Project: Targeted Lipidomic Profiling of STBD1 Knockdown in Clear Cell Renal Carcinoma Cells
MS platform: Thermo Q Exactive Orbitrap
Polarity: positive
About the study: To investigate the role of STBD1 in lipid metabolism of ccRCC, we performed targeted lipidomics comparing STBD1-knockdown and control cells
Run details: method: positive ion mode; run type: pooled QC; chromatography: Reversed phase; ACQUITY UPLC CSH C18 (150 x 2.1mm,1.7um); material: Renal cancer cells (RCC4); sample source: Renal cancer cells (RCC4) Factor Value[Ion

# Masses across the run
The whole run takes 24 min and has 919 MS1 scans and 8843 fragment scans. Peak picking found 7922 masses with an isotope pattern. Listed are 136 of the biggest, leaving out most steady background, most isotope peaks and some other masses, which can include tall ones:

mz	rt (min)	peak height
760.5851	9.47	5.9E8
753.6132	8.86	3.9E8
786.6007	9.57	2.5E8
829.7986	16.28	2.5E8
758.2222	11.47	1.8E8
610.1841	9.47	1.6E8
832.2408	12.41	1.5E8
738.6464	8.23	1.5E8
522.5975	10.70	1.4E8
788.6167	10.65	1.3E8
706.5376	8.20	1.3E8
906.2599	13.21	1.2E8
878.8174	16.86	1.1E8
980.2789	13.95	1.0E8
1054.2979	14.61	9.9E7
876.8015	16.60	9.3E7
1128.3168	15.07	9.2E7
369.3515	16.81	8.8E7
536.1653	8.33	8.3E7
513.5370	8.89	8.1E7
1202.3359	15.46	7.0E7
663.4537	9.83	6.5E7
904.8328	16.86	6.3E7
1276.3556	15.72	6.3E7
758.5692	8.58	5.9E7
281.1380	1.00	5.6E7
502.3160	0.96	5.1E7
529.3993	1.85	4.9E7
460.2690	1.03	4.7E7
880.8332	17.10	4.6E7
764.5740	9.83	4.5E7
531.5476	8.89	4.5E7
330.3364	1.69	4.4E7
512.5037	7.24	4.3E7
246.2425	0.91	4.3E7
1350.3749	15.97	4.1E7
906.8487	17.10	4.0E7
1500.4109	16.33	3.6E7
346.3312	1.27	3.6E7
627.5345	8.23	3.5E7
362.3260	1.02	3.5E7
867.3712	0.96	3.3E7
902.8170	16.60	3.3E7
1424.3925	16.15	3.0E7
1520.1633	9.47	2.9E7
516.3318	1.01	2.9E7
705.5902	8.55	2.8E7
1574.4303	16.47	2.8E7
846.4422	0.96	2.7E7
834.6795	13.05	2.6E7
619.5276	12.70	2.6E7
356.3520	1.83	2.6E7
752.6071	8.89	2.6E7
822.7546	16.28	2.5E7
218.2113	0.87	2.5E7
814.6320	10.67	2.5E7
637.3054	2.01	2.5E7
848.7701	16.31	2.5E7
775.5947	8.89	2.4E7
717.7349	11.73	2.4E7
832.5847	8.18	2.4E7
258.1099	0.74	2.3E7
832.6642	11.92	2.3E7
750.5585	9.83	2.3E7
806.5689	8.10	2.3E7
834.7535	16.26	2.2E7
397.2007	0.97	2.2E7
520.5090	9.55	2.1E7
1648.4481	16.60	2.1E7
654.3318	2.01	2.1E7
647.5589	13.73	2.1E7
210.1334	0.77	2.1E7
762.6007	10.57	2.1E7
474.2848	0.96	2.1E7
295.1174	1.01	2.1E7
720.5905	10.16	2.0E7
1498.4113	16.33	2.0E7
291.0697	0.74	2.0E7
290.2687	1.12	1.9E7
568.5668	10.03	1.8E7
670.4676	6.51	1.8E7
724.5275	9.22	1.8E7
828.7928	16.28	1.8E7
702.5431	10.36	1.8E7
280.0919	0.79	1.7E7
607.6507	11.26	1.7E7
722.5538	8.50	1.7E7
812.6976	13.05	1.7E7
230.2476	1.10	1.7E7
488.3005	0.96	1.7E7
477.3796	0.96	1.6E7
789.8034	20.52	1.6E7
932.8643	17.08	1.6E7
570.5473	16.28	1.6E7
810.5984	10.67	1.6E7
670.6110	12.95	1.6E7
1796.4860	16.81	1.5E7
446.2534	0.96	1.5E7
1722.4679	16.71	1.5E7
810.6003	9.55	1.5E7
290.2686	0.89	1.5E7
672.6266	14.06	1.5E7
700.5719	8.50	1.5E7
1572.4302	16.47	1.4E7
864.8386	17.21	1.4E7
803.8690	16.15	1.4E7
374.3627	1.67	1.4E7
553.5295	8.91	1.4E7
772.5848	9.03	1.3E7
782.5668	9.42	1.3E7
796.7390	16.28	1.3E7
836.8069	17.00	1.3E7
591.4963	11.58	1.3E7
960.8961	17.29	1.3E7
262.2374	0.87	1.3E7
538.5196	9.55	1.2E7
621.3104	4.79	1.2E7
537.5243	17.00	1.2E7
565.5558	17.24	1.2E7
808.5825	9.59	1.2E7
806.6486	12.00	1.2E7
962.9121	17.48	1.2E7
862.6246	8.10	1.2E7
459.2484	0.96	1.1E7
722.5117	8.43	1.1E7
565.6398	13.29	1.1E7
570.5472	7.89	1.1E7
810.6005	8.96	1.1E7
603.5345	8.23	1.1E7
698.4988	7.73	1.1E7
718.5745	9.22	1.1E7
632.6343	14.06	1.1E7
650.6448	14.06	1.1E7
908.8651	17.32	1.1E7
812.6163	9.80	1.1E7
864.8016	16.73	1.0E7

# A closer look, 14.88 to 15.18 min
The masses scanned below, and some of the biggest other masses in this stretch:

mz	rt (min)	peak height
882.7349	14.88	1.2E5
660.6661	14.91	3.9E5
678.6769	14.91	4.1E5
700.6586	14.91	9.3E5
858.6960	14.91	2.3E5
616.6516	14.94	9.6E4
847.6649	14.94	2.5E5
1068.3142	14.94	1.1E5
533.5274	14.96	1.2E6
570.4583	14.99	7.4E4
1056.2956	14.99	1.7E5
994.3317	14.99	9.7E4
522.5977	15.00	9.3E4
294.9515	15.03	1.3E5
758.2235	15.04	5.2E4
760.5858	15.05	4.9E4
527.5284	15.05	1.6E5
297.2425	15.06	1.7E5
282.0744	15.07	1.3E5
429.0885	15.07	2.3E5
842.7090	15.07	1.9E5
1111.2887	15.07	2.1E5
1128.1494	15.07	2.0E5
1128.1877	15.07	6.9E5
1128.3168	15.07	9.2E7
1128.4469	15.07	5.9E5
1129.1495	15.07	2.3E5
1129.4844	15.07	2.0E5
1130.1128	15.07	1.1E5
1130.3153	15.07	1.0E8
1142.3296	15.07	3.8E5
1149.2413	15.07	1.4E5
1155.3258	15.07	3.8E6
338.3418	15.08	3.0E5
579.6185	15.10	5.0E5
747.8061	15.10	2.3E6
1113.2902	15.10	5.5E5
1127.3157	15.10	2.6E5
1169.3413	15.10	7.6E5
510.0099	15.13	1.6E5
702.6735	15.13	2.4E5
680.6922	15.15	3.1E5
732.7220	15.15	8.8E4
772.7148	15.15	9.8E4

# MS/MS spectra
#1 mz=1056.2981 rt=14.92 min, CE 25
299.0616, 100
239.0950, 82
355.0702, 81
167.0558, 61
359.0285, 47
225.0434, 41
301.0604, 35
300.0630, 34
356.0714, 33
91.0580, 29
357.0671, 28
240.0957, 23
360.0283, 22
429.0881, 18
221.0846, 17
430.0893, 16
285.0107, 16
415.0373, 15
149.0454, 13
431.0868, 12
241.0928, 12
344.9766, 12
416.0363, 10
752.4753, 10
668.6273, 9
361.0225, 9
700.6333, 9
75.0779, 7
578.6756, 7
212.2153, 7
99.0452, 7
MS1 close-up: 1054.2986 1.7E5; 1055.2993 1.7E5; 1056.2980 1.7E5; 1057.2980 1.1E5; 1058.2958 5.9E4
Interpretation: Likely siloxane background ion. Estimated probability 0.95.

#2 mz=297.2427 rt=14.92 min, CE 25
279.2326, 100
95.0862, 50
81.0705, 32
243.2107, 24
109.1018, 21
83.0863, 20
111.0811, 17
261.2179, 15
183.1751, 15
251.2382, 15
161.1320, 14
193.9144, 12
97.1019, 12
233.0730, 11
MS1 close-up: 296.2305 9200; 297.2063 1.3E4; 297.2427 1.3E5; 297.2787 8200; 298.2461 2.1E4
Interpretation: Composition C18H33O3+; not identified further. Estimated probability 1.00.
Annotated peaks: m/z 81.0705 C6H9+; m/z 83.0863 C6H11+; m/z 95.0862 C7H11+; m/z 97.1019 C7H13+; m/z 109.1018 C8H13+; m/z 111.0811 C7H11O+; m/z 183.1751 C12H23O+; m/z 251.2382 C17H31O+ (CH2O2 lost); m/z 279.2326 C18H31O2+ (H2O lost)

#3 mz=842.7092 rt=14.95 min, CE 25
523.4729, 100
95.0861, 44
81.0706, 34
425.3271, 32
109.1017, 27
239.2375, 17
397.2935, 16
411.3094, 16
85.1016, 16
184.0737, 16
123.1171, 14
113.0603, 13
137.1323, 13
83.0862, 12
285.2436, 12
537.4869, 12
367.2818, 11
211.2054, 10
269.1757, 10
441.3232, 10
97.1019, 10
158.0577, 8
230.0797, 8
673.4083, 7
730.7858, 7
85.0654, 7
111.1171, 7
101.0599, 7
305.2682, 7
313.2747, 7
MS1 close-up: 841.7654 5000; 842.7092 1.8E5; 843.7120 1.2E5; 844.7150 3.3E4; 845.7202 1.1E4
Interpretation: Low-mass fragments fit 123.1171 C9H15+, 113.0603 C6H9O2+, 111.1171 C8H15+, 109.1017 C8H13+, 101.0599 C5H9O2+, 97.1019 C7H13+, 95.0861 C7H11+, 85.1016 C6H13+, 85.0654 C5H9O+, 83.0862 C6H11+, 81.0706 C6H9+. No formula scored well. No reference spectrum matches.

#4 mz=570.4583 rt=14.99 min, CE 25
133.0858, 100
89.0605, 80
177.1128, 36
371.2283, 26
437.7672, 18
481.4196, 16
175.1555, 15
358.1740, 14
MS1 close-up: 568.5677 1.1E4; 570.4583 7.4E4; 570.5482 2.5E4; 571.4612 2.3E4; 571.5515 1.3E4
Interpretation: Ion C29H64NO9+, likely [M+NH4]+ of C29H60O9; structure open. Estimated probability 0.93.
Annotated peaks: m/z 89.0605 C4H9O2+; m/z 133.0858 C6H13O3+; m/z 177.1128 C8H17O4+; m/z 371.2283 C16H35O9+
Candidates for C29H60O9 [M+NH4]+, with the chance of each: 0.26 CCCCCCCCCCCC(C)OCCOCCOCCOCCOCCOCCOCCOCCO; 0.14 CCCCCCCCCCCCCOCCOCCOCCOCCOCCOCCOCCOCCO; 0.04 CCCCCCCCCCC(CC)OCCOCCOCCOCCOCCOCCOCCOCCO (in silico); 0.03 CCCCCCC(CCCCCC)OCCOCCOCCOCCOCCOCCOCCOCCO (in silico); 0.53 something else

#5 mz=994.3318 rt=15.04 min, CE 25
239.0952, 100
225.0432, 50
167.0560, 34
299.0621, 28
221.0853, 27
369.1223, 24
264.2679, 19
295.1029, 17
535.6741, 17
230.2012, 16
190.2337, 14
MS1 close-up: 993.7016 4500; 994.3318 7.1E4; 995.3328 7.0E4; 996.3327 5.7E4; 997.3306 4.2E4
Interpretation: Likely siloxane background ion. Estimated probability 0.95.

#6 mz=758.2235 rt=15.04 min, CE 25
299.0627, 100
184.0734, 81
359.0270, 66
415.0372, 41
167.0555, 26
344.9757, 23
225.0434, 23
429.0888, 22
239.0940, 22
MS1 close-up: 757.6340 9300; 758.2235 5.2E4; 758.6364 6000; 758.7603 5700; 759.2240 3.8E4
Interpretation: Likely siloxane background ion. Estimated probability 0.95.

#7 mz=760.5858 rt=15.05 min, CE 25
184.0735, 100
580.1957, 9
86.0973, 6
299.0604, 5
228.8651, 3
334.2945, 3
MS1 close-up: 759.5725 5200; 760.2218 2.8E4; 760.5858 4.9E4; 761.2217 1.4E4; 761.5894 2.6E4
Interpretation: PC 34:1, C42H82NO8P, [M+H]+; phosphatidylcholine by its class-specific fragments. Only the total of carbons and double bonds is known.
Annotated peaks: m/z 86.0973 C5H12N+; m/z 184.0735 C5H15NO4P+

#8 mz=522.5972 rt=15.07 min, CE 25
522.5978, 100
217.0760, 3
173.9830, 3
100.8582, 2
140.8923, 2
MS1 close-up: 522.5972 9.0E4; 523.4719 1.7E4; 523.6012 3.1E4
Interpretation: Best ion formula, uncertain: C36H76N+.

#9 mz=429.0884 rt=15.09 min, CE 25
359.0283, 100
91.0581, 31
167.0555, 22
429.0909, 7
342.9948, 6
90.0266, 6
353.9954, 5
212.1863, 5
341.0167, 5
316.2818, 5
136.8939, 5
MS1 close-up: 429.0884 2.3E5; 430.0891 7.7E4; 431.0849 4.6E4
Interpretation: Likely siloxane background ion. Estimated probability 0.95.

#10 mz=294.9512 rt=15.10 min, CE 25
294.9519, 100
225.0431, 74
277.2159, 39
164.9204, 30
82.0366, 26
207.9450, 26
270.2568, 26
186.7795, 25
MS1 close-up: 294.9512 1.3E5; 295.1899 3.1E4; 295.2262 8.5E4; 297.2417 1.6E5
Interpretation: Likely inorganic or metal-containing ion. This scan alone may not settle the call. Estimated probability 0.78.

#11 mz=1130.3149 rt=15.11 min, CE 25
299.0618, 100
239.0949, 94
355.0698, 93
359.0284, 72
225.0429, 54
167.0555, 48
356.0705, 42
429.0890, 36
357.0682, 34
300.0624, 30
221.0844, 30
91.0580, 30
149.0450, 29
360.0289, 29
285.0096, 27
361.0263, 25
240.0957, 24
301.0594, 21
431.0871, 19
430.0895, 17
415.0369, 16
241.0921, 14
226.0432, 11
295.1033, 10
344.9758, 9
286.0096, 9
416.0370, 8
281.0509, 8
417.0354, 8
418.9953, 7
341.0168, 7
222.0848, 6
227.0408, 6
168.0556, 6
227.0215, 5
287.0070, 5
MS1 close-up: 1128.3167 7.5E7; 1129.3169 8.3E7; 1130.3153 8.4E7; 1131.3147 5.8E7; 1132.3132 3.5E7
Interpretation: Likely siloxane background ion. Estimated probability 0.95.

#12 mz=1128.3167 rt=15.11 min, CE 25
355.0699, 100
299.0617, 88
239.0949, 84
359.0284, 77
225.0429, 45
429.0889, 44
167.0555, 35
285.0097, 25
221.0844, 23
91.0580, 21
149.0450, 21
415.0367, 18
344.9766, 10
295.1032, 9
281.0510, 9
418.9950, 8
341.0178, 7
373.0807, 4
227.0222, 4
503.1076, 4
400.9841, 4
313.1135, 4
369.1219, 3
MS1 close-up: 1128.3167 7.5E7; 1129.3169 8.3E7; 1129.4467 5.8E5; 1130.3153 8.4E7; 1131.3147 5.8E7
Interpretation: Likely siloxane background ion. Estimated probability 0.95.

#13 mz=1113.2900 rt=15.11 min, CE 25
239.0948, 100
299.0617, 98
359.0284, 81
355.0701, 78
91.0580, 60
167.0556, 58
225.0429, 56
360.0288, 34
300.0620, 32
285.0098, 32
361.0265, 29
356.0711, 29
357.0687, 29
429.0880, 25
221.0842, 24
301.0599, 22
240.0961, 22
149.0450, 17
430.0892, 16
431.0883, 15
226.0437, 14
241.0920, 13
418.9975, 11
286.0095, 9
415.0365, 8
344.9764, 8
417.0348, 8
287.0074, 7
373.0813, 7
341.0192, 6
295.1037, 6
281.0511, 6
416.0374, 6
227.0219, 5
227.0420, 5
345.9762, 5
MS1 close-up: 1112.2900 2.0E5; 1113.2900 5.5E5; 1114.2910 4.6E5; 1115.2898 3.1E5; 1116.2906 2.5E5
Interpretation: Likely siloxane background ion. Estimated probability 0.95.

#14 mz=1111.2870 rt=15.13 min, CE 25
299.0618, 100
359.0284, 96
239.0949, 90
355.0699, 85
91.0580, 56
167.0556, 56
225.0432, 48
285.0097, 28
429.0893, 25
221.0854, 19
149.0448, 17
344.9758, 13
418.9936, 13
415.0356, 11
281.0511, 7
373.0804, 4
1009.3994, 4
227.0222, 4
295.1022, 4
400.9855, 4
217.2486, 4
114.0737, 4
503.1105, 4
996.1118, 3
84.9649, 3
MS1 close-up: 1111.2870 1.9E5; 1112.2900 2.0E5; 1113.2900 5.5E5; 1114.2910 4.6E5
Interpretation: Likely siloxane background ion. Estimated probability 0.95.

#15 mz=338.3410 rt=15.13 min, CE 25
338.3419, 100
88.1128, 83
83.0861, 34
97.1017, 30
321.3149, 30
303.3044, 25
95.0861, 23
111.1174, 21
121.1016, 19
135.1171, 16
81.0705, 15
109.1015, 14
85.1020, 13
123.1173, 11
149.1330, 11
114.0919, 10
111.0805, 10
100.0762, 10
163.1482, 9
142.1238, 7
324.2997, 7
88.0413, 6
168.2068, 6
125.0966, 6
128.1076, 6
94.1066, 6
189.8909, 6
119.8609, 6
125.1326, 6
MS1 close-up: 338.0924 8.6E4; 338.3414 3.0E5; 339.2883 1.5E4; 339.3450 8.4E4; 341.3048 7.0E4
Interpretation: Ion C22H44NO+, likely [M+H]+ of C22H43NO; structure open. Estimated probability 0.92.
Annotated peaks: m/z 81.0705 C6H9+; m/z 83.0861 C6H11+; m/z 85.1020 C6H13+; m/z 88.1128 C5H14N+; m/z 95.0861 C7H11+; m/z 97.1017 C7H13+; m/z 100.0762 C5H10NO+; m/z 109.1015 C8H13+; m/z 111.0805 C7H11O+; m/z 111.1174 C8H15+; m/z 114.0919 C6H12NO+; m/z 121.1016 C9H13+; m/z 123.1173 C9H15+; m/z 125.0966 C8H13O+; m/z 125.1326 C9H17+; m/z 128.1076 C7H14NO+; m/z 135.1171 C10H15+; m/z 142.1238 C8H16NO+; m/z 149.1330 C11H17+; m/z 163.1482 C12H19+; m/z 338.3419 C22H44NO+ (precursor)

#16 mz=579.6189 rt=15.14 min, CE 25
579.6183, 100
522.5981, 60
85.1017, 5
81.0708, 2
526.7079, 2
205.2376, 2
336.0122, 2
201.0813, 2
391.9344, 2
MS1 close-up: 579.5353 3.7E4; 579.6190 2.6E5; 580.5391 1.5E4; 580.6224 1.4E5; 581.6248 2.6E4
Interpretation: [M+H]+ of C38H78N2O; a weak lead is 2-amino-N,N-dioctadecylacetamide, CCCCCCCCCCCCCCCCCCN(CCCCCCCCCCCCCCCCCC)C(=O)CN or something close to it. Estimated probability 0.63.
Annotated peaks: m/z 81.0708 C6H9+; m/z 85.1017 C6H13+; m/z 522.5981 C36H76N+ (C2H3NO lost); m/z 579.6183 C38H79N2O+ (precursor)

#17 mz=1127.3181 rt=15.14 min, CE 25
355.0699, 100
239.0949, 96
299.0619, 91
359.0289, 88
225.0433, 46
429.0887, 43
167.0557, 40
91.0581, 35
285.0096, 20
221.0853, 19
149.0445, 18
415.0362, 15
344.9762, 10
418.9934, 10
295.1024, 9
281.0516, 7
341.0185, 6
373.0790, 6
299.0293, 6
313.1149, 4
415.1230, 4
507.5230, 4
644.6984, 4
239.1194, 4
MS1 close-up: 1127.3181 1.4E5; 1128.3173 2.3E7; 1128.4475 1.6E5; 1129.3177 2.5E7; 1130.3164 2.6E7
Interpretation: Likely siloxane background ion. Estimated probability 0.95.

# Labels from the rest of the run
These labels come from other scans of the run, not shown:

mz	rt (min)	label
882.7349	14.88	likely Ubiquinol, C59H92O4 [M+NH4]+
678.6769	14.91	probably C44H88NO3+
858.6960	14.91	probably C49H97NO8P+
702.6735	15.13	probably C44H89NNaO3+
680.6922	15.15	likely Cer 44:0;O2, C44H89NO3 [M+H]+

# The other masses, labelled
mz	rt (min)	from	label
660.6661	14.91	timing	probably [M+H-H2O]+ of the molecule that gives 678.6769 (C44H87NO3)
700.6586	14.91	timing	probably [M+Na]+ of the molecule that gives 678.6769 (C44H87NO3)
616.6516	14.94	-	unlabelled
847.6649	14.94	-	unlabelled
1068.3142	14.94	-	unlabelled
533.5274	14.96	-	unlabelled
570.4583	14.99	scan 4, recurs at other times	probably C29H60O9 [M+NH4]+ (perhaps background, or a peak's tail)
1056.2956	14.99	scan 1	probably a siloxane background ion
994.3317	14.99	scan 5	probably a siloxane background ion
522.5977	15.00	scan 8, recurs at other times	tentatively C36H76N+ (perhaps background, or a peak's tail)
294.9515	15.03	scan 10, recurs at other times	probably an inorganic or metal-containing ion (perhaps background, or a peak's tail)
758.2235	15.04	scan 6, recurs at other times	probably a siloxane background ion (perhaps background, or a peak's tail)
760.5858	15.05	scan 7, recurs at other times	PC 34:1, C42H82NO8P [M+H]+ (perhaps background, or a peak's tail)
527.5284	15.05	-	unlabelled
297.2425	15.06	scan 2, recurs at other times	C18H33O3+ (perhaps background, or a peak's tail)
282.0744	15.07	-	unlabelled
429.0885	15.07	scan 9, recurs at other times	probably a siloxane background ion (perhaps background, or a peak's tail)
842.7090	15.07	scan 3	unlabelled
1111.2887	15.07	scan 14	probably a siloxane background ion
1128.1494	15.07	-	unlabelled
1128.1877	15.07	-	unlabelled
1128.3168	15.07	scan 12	probably a siloxane background ion
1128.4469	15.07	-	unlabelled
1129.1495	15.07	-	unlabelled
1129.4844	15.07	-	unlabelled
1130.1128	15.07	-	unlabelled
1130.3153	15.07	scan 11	probably a siloxane background ion
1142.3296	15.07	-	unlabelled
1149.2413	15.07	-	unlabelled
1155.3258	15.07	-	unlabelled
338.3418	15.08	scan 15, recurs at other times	probably C22H43NO [M+H]+ (perhaps background, or a peak's tail)
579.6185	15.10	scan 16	tentatively 2-amino-N,N-dioctadecylacetamide or an isomer, C38H78N2O [M+H]+
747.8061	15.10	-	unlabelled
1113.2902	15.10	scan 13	probably a siloxane background ion
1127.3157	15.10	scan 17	probably a siloxane background ion
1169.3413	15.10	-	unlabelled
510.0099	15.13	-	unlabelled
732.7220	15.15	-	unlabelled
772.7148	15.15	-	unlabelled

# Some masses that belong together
- At 14.91 min, 3 masses probably come from one molecule, C44H87NO3: 678.6769 [M+H]+, 700.6586 [M+Na]+ and 660.6661 [M+H-H2O]+.